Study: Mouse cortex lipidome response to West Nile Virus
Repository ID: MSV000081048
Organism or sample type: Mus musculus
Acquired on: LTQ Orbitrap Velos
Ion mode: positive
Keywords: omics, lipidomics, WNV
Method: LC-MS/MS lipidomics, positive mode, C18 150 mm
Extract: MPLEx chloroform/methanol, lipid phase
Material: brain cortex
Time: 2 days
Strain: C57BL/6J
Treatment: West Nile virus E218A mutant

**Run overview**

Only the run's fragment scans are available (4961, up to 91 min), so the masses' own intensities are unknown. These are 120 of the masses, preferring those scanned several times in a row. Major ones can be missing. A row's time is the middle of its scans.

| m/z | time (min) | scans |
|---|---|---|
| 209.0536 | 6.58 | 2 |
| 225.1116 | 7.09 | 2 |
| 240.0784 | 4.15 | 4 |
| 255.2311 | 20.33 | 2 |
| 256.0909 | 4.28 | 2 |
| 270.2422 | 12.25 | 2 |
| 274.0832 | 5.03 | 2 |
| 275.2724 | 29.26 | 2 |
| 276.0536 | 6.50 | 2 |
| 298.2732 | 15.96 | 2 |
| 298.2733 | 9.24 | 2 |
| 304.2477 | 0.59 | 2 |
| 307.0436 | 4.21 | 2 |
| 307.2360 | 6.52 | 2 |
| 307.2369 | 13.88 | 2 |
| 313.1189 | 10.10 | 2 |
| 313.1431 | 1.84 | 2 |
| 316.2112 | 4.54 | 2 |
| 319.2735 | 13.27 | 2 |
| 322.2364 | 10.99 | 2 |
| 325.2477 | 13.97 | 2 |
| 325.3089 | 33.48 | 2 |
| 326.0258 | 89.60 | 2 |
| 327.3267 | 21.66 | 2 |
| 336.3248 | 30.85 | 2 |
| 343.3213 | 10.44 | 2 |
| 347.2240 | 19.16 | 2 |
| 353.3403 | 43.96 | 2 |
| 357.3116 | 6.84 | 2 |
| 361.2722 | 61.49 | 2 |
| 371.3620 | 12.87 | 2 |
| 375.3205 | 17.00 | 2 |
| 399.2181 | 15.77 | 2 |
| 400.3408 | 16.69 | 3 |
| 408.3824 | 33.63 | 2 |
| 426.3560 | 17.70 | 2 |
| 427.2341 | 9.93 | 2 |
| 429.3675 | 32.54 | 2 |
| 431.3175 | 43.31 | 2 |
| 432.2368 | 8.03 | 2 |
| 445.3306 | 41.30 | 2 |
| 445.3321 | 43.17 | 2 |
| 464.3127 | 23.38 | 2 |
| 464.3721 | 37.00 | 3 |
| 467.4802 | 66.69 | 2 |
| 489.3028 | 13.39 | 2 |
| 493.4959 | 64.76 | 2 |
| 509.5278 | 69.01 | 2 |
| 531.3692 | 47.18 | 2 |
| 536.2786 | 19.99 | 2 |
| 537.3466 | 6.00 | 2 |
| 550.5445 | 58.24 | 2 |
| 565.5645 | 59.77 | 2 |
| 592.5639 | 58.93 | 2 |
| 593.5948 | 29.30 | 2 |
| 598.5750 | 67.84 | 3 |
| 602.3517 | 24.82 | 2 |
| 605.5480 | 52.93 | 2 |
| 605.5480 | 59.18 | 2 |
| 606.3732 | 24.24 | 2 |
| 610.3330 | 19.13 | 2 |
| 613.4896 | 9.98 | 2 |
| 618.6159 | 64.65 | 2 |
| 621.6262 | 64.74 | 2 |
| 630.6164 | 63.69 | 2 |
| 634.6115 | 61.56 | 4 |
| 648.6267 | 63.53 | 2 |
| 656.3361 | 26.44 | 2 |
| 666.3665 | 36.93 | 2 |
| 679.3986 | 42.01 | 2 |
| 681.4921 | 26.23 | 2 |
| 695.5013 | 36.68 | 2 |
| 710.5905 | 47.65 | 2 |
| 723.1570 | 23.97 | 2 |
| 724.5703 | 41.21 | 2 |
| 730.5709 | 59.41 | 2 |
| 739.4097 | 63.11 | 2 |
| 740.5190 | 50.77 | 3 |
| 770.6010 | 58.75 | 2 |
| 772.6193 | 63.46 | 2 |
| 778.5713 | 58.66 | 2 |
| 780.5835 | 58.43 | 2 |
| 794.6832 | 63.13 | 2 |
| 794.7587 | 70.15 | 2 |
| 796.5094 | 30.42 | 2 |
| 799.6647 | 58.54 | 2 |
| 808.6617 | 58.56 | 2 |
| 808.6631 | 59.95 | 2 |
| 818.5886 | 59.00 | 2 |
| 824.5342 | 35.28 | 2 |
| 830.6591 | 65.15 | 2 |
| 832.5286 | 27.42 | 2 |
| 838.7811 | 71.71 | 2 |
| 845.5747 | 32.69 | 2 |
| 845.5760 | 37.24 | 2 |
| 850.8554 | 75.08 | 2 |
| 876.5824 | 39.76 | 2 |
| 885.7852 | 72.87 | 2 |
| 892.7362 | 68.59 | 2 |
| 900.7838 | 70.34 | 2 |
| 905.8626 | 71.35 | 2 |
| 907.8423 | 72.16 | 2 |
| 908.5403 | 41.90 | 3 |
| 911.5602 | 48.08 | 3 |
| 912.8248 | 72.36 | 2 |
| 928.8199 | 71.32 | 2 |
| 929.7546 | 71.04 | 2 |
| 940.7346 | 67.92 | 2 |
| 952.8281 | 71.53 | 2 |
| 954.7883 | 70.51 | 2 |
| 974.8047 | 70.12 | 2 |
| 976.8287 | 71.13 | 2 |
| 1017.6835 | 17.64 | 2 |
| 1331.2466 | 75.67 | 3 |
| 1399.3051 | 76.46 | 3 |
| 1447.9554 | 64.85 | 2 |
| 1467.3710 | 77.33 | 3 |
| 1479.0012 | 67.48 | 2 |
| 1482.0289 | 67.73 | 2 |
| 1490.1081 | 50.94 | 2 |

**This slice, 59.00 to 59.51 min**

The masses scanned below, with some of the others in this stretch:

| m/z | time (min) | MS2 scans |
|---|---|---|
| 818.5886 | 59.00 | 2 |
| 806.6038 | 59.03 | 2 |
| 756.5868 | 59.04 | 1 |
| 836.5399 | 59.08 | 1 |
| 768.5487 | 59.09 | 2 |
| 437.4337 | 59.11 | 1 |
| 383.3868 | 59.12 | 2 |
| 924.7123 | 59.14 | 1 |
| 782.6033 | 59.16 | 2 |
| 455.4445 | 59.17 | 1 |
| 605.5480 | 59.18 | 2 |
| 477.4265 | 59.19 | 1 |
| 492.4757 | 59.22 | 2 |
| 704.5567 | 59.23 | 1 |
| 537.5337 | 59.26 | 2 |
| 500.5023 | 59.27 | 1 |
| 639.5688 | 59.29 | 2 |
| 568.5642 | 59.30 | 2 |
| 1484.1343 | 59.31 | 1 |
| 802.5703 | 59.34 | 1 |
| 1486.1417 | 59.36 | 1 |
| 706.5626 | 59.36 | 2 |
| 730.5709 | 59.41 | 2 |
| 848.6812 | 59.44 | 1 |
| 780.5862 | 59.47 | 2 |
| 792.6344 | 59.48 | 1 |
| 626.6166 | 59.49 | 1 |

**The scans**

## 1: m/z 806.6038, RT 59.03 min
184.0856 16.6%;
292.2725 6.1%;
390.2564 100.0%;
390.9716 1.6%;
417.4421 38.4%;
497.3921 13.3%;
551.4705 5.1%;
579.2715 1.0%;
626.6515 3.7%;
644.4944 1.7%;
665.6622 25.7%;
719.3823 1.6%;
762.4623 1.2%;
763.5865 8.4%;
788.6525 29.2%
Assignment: Tentatively the lipid PE 42:4 (C47H86NO8P, [M+H-H2O]+). Estimated probability 0.51.

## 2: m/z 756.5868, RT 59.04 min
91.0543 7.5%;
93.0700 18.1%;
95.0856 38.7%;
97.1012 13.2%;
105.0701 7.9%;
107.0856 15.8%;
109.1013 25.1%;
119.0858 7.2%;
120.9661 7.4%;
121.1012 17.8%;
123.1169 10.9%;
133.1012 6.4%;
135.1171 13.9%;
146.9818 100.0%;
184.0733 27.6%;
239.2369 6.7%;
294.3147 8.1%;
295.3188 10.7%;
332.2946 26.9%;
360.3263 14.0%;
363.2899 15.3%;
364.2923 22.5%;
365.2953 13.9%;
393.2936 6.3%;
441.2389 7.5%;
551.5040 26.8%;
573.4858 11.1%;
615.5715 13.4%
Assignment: Ion formula C43H83NO7P+; adduct and structure open. Estimated probability 1.00. Likely class: Glycerophospholipids.
Peak assignments:
615.5715 C41H75O3+
573.4858 C37H65O4+
551.5040 C35H67O4+
363.2899 C23H39O3+
360.3263 C24H42NO+
332.2946 C22H38NO+
294.3147 C20H40N+
239.2369 C16H31O+
184.0733 C5H15NO4P+
135.1171 C10H15+
133.1012 C10H13+
123.1169 C9H15+
121.1012 C9H13+
119.0858 C9H11+
109.1013 C8H13+
107.0856 C8H11+
105.0701 C8H9+
97.1012 C7H13+
95.0856 C7H11+
93.0700 C7H9+
91.0543 C7H7+

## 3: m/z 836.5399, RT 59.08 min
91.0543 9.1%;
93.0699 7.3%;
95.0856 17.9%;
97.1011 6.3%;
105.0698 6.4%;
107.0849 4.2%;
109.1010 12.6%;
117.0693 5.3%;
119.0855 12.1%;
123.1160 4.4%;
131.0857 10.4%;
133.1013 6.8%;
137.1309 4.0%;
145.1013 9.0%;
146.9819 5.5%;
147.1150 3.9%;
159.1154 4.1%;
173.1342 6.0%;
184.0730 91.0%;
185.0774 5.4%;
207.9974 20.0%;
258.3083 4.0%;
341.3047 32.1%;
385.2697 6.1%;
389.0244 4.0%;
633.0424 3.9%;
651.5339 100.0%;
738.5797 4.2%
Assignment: Likely formula C46H78NO10P ([M+H]+, ion C46H79NO10P+). Estimated probability 0.96. Likely class: Glycerophospholipids.
Peak assignments:
385.2697 C18H42O6P+
341.3047 C21H41O3+
184.0730 C5H15NO4P+
145.1013 C11H13+
133.1013 C10H13+
131.0857 C10H11+
123.1160 C9H15+
119.0855 C9H11+
117.0693 C9H9+
109.1010 C8H13+
107.0849 C8H11+
105.0698 C8H9+
97.1011 C7H13+
95.0856 C7H11+
93.0699 C7H9+
91.0543 C7H7+

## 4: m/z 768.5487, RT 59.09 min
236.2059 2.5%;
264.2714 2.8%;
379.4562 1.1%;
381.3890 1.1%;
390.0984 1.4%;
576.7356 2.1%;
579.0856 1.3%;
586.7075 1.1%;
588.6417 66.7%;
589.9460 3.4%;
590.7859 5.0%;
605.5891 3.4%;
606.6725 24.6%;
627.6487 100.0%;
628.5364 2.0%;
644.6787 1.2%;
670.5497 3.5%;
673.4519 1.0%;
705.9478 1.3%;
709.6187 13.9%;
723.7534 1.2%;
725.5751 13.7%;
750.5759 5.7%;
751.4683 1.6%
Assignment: Ion formula C41H80NNaO8P+; adduct and structure open. A better scan would help confirm this. Some main peaks are unassigned, so the spectrum may be mixed.

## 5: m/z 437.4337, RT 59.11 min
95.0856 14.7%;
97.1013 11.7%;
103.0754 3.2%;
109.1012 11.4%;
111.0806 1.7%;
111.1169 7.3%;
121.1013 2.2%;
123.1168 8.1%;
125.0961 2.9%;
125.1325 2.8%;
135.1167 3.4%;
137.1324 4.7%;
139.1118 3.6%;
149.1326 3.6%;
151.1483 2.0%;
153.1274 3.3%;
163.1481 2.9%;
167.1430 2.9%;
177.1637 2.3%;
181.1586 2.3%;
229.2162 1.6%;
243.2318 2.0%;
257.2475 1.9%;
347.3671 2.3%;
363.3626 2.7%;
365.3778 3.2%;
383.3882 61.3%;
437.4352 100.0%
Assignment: Ion formula probably C29H57O2+. This ion alone may not settle the call. Estimated probability 0.61.
Peak assignments:
437.4352 C29H57O2+ precursor
383.3882 C25H51O2+ (C4H6 lost)
365.3778 C25H49O+ (C4H8O lost)
363.3626 C25H47O+ (C4H10O lost)
167.1430 C11H19O+
163.1481 C12H19+
153.1274 C10H17O+
149.1326 C11H17+
139.1118 C9H15O+
137.1324 C10H17+
135.1167 C10H15+
125.1325 C9H17+
125.0961 C8H13O+
123.1168 C9H15+
111.1169 C8H15+
109.1012 C8H13+
103.0754 C5H11O2+
97.1013 C7H13+
95.0856 C7H11+

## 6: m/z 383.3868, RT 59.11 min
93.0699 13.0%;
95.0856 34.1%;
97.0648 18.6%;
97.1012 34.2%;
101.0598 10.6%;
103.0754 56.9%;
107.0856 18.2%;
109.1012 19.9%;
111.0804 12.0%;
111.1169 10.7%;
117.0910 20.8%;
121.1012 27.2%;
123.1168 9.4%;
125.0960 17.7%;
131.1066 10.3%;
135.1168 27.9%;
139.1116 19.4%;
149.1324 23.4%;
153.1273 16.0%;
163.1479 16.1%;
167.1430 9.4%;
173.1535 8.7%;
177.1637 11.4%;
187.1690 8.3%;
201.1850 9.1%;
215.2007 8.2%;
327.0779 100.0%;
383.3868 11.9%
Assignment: Likely formula C25H50O2 ([M+H]+, ion C25H51O2+). Estimated probability 0.87. Likely class: Fatty Acyls.
Structure candidates for C25H50O2 [M+H]+, most likely first:
Methyl tetracosanoate, CCCCCCCCCCCCCCCCCCCCCCCC(=O)OC (0.38)
other (0.62)
Peak assignments:
383.3868 C25H51O2+ precursor
215.2007 C13H27O2+
201.1850 C12H25O2+
187.1690 C11H23O2+
177.1637 C13H21+
173.1535 C10H21O2+
167.1430 C11H19O+
163.1479 C12H19+
153.1273 C10H17O+
149.1324 C11H17+
139.1116 C9H15O+
135.1168 C10H15+
131.1066 C7H15O2+
125.0960 C8H13O+
123.1168 C9H15+
121.1012 C9H13+
117.0910 C6H13O2+
111.1169 C8H15+
111.0804 C7H11O+
109.1012 C8H13+
107.0856 C8H11+
103.0754 C5H11O2+
101.0598 C5H9O2+
97.1012 C7H13+
97.0648 C6H9O+
95.0856 C7H11+
93.0699 C7H9+

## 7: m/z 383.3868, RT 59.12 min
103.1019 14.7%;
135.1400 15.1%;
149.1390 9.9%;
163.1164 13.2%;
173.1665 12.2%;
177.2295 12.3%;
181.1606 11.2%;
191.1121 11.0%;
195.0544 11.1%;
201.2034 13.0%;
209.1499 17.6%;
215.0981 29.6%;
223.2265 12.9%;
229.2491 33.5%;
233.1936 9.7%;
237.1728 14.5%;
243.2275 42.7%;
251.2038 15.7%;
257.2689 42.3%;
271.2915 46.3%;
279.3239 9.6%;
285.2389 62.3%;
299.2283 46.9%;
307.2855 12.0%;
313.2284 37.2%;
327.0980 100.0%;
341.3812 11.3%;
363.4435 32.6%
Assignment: Ion formula probably C25H51O2+. A better scan would help confirm this. Some main peaks are unassigned, so the spectrum may be mixed.

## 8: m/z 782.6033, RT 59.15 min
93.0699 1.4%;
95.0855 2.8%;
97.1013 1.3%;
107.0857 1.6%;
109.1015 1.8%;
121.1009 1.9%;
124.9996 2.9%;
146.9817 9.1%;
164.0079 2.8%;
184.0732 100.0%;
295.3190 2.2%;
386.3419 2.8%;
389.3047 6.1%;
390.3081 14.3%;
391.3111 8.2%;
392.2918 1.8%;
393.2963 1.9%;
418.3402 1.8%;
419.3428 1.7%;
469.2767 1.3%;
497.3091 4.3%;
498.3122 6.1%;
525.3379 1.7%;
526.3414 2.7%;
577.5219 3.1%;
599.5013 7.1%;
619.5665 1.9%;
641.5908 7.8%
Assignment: Ion formula probably C45H85NO7P+. A better scan would help confirm this. Estimated probability 0.71.
Peak assignments:
599.5013 C39H67O4+
389.3047 C25H41O3+
184.0732 C5H15NO4P+

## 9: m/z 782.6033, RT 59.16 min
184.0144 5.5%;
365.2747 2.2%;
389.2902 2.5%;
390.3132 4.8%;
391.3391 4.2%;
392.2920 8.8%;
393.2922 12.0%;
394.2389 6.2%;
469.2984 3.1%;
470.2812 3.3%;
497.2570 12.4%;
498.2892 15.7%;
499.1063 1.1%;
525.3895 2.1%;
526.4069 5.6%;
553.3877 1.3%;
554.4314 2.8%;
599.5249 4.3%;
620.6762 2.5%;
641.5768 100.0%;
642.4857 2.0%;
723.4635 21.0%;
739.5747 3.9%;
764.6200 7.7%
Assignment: Ion formula probably C45H85NO7P+. Estimated probability 0.73. Likely class: Glycerophospholipids.
Peak assignments:
394.2389 C25H32NO3+
392.2920 C20H43NO4P+
390.3132 C21H45NO3P+

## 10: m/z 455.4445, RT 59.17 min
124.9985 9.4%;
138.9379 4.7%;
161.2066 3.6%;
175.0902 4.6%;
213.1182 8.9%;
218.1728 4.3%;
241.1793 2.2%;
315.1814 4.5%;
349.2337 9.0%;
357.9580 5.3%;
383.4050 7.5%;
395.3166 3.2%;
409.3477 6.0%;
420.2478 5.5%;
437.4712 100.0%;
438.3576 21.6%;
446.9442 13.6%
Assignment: Ion formula probably C29H59O3+. A better scan would help confirm this. Some main peaks are unassigned, so the spectrum may be mixed.

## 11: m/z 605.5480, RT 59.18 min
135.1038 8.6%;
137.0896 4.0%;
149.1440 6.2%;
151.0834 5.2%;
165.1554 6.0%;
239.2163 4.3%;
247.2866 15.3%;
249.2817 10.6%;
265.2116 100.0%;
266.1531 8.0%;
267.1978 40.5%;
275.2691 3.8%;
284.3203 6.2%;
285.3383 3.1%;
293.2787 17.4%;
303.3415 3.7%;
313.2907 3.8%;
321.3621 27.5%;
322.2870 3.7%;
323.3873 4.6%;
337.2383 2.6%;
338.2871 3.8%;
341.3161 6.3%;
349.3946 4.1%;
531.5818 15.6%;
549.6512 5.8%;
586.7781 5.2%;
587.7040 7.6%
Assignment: Ion formula C39H73O4+; adduct and structure open. A better scan would help confirm this.

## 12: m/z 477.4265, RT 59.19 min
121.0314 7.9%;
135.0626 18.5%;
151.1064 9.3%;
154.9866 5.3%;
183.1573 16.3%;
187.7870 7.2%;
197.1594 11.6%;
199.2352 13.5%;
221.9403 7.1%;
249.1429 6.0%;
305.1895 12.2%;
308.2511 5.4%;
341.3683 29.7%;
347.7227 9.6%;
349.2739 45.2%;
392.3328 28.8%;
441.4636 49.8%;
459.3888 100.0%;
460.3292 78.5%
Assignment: Ion formula probably C29H58NaO3+. This ion alone may not settle the call.

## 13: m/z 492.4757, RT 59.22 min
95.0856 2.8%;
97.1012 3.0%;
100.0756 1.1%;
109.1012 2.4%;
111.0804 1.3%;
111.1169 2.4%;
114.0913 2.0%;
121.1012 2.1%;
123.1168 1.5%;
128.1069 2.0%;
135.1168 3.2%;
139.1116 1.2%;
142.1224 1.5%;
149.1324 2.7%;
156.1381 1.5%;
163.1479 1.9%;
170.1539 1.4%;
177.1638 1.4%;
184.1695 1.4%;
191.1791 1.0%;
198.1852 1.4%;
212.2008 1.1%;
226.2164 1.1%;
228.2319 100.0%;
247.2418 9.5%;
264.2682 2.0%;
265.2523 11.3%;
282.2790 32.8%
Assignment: Likely formula C32H61NO2 ([M+H]+, ion C32H62NO2+). Estimated probability 0.80. Likely class: Fatty Acyls.
Structure candidates for C32H61NO2 [M+H]+, most likely first:
CCCCCCCCC=CCCCCCCCC(=O)NC(=O)CCCCCCCCCCCCC (in silico) (0.20)
other (0.80)
Peak assignments:
282.2790 C18H36NO+
265.2523 C18H33O+
247.2418 C18H31+
228.2319 C14H30NO+

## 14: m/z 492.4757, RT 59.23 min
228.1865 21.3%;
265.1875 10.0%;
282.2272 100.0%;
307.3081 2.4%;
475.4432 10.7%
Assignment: Ion formula C32H62NO2+; adduct and structure open. A better scan would help confirm this. Some main peaks are unassigned, so the spectrum may be mixed.

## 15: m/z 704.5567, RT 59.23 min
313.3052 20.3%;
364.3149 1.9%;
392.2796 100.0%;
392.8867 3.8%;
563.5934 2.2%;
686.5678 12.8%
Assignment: Ion formula C39H79NO7P+; adduct and structure open. A better scan would help confirm this.

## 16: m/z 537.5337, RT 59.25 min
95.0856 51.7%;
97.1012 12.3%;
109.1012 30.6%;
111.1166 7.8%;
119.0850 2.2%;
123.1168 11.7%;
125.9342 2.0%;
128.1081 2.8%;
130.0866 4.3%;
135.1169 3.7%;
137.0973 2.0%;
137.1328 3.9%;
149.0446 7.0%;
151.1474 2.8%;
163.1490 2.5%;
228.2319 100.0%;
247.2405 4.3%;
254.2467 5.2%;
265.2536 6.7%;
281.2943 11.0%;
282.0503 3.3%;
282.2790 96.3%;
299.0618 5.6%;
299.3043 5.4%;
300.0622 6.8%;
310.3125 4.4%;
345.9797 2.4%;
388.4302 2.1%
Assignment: Likely formula C34H68N2O2 ([M+H]+, ion C34H69N2O2+). Estimated probability 0.95.
Peak assignments:
299.3043 C18H39N2O+
282.2790 C18H36NO+
281.2943 C18H37N2+
265.2536 C18H33O+
254.2467 C16H32NO+
228.2319 C14H30NO+
130.0866 C6H12NO2+
123.1168 C9H15+
111.1166 C8H15+
109.1012 C8H13+
97.1012 C7H13+
95.0856 C7H11+

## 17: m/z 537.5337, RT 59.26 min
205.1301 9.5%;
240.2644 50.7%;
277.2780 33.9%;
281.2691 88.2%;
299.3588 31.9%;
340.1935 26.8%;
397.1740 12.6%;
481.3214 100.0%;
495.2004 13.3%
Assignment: Ion formula C34H69N2O2+; adduct and structure open. A better scan would help confirm this.

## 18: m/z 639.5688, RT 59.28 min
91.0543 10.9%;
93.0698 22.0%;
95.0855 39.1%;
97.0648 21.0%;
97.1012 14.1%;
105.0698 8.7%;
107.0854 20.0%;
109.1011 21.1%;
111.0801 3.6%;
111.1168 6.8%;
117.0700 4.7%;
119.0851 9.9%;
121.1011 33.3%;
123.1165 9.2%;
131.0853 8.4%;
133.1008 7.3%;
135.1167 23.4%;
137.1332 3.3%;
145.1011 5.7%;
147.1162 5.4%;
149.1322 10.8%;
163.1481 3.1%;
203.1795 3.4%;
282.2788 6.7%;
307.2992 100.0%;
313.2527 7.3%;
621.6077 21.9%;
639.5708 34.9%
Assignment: Ion formula probably C43H75O3+.
Peak assignments:
639.5708 C43H75O3+ precursor
313.2527 C22H33O+
307.2992 C21H39O+
149.1322 C11H17+
147.1162 C11H15+
145.1011 C11H13+
135.1167 C10H15+
133.1008 C10H13+
131.0853 C10H11+
123.1165 C9H15+
121.1011 C9H13+
119.0851 C9H11+
117.0700 C9H9+
111.1168 C8H15+
109.1011 C8H13+
107.0854 C8H11+
105.0698 C8H9+
97.1012 C7H13+
97.0648 C6H9O+
95.0855 C7H11+
93.0698 C7H9+
91.0543 C7H7+

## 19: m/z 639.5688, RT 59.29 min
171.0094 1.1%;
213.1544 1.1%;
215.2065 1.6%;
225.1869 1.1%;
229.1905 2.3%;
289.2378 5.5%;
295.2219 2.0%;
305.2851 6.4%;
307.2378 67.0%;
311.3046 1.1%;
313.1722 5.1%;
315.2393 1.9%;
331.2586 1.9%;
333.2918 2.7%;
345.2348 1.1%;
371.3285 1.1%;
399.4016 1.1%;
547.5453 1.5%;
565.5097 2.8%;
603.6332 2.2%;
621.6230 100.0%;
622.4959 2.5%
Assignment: Ion formula probably C43H75O3+. A better scan would help confirm this. Some main peaks are unassigned, so the spectrum may be mixed.

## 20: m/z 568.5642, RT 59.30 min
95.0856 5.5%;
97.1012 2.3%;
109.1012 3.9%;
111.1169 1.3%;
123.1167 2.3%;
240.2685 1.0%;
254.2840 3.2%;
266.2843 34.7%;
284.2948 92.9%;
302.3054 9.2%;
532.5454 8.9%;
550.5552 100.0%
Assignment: Lipid Cer 36:0;O2 (C36H73NO3, [M+H]+), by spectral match. Sum composition; the individual chains are not resolved.
Peak assignments:
550.5552 C36H72NO2+ (H2O lost)
532.5454 C36H70NO+ (2 H2O lost)
302.3054 C18H40NO2+
284.2948 C18H38NO+
266.2843 C18H36N+
254.2840 C17H36N+
240.2685 C16H34N+
123.1167 C9H15+
111.1169 C8H15+
109.1012 C8H13+
97.1012 C7H13+
95.0856 C7H11+

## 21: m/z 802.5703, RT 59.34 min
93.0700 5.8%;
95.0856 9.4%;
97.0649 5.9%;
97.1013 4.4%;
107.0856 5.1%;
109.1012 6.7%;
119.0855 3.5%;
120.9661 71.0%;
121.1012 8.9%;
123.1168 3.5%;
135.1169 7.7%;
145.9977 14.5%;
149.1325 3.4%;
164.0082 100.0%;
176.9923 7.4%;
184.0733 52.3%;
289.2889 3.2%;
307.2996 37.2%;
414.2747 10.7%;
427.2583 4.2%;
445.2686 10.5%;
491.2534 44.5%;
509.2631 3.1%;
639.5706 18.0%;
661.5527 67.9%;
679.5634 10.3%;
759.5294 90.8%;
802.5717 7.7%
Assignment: Ion formula probably C45H82NNaO7P+. Estimated probability 0.88. Likely class: Glycerophospholipids.
Peak assignments:
802.5717 C45H82NNaO7P+ precursor
759.5294 C43H77NaO7P+ (C2H5N lost)
661.5527 C43H74NaO3+
491.2534 C25H41NaO6P+
445.2686 C21H43NaO6P+
427.2583 C21H41NaO5P+
307.2996 C21H39O+
176.9923 C3H7NaO5P+
164.0082 C2H8NNaO4P+
145.9977 C2H6NNaO3P+
135.1169 C10H15+
121.1012 C9H13+
109.1012 C8H13+
107.0856 C8H11+
97.1013 C7H13+
97.0649 C6H9O+
95.0856 C7H11+
93.0700 C7H9+

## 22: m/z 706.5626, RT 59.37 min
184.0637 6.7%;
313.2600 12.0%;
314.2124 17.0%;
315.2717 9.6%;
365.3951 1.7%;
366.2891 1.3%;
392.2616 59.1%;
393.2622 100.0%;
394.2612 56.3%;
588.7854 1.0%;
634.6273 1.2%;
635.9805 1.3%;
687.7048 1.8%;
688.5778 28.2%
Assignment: Ion formula probably C39H79NO7P+. What was isolated is the M+2 isotope of that ion.

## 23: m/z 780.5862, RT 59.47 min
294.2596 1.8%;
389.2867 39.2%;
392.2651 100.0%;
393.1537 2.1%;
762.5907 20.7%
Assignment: Ion formula C45H83NO7P+; adduct and structure open. A better scan would help confirm this.

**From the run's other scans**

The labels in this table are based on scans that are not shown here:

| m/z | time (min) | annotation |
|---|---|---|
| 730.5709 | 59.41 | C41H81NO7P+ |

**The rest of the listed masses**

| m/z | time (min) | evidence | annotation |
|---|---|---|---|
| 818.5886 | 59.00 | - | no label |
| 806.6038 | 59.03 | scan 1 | tentatively PE 42:4, C47H86NO8P [M+H-H2O]+ |
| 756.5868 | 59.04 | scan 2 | C43H83NO7P+ |
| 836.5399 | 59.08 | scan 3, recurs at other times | probably C46H78NO10P [M+H]+ (perhaps background, or a peak's tail) |
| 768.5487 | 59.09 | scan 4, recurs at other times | probably C41H80NNaO8P+ (the spectrum may be mixed) (perhaps background, or a peak's tail) |
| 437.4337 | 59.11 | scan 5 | tentatively C29H57O2+ |
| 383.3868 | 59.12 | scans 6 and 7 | probably C25H50O2 [M+H]+ |
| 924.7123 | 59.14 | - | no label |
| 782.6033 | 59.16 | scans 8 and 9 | tentatively C45H85NO7P+ |
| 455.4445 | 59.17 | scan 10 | tentatively C29H59O3+ (the spectrum may be mixed) |
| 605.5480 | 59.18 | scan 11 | probably C39H73O4+ |
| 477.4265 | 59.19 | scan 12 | tentatively C29H58NaO3+ |
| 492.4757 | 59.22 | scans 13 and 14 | probably C32H61NO2 [M+H]+ |
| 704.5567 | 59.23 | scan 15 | probably C39H79NO7P+ |
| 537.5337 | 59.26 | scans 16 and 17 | probably C34H68N2O2 [M+H]+ |
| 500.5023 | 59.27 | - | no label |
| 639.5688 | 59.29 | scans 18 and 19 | tentatively C43H75O3+ |
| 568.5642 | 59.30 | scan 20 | putatively Cer 36:0;O2, C36H73NO3 [M+H]+ |
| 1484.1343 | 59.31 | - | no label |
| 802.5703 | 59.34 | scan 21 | tentatively C45H82NNaO7P+ |
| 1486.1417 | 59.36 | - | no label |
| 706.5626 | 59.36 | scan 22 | perhaps an isotope peak of C39H79NO7P+ |
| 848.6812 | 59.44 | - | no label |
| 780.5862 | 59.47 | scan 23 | probably C45H83NO7P+ |
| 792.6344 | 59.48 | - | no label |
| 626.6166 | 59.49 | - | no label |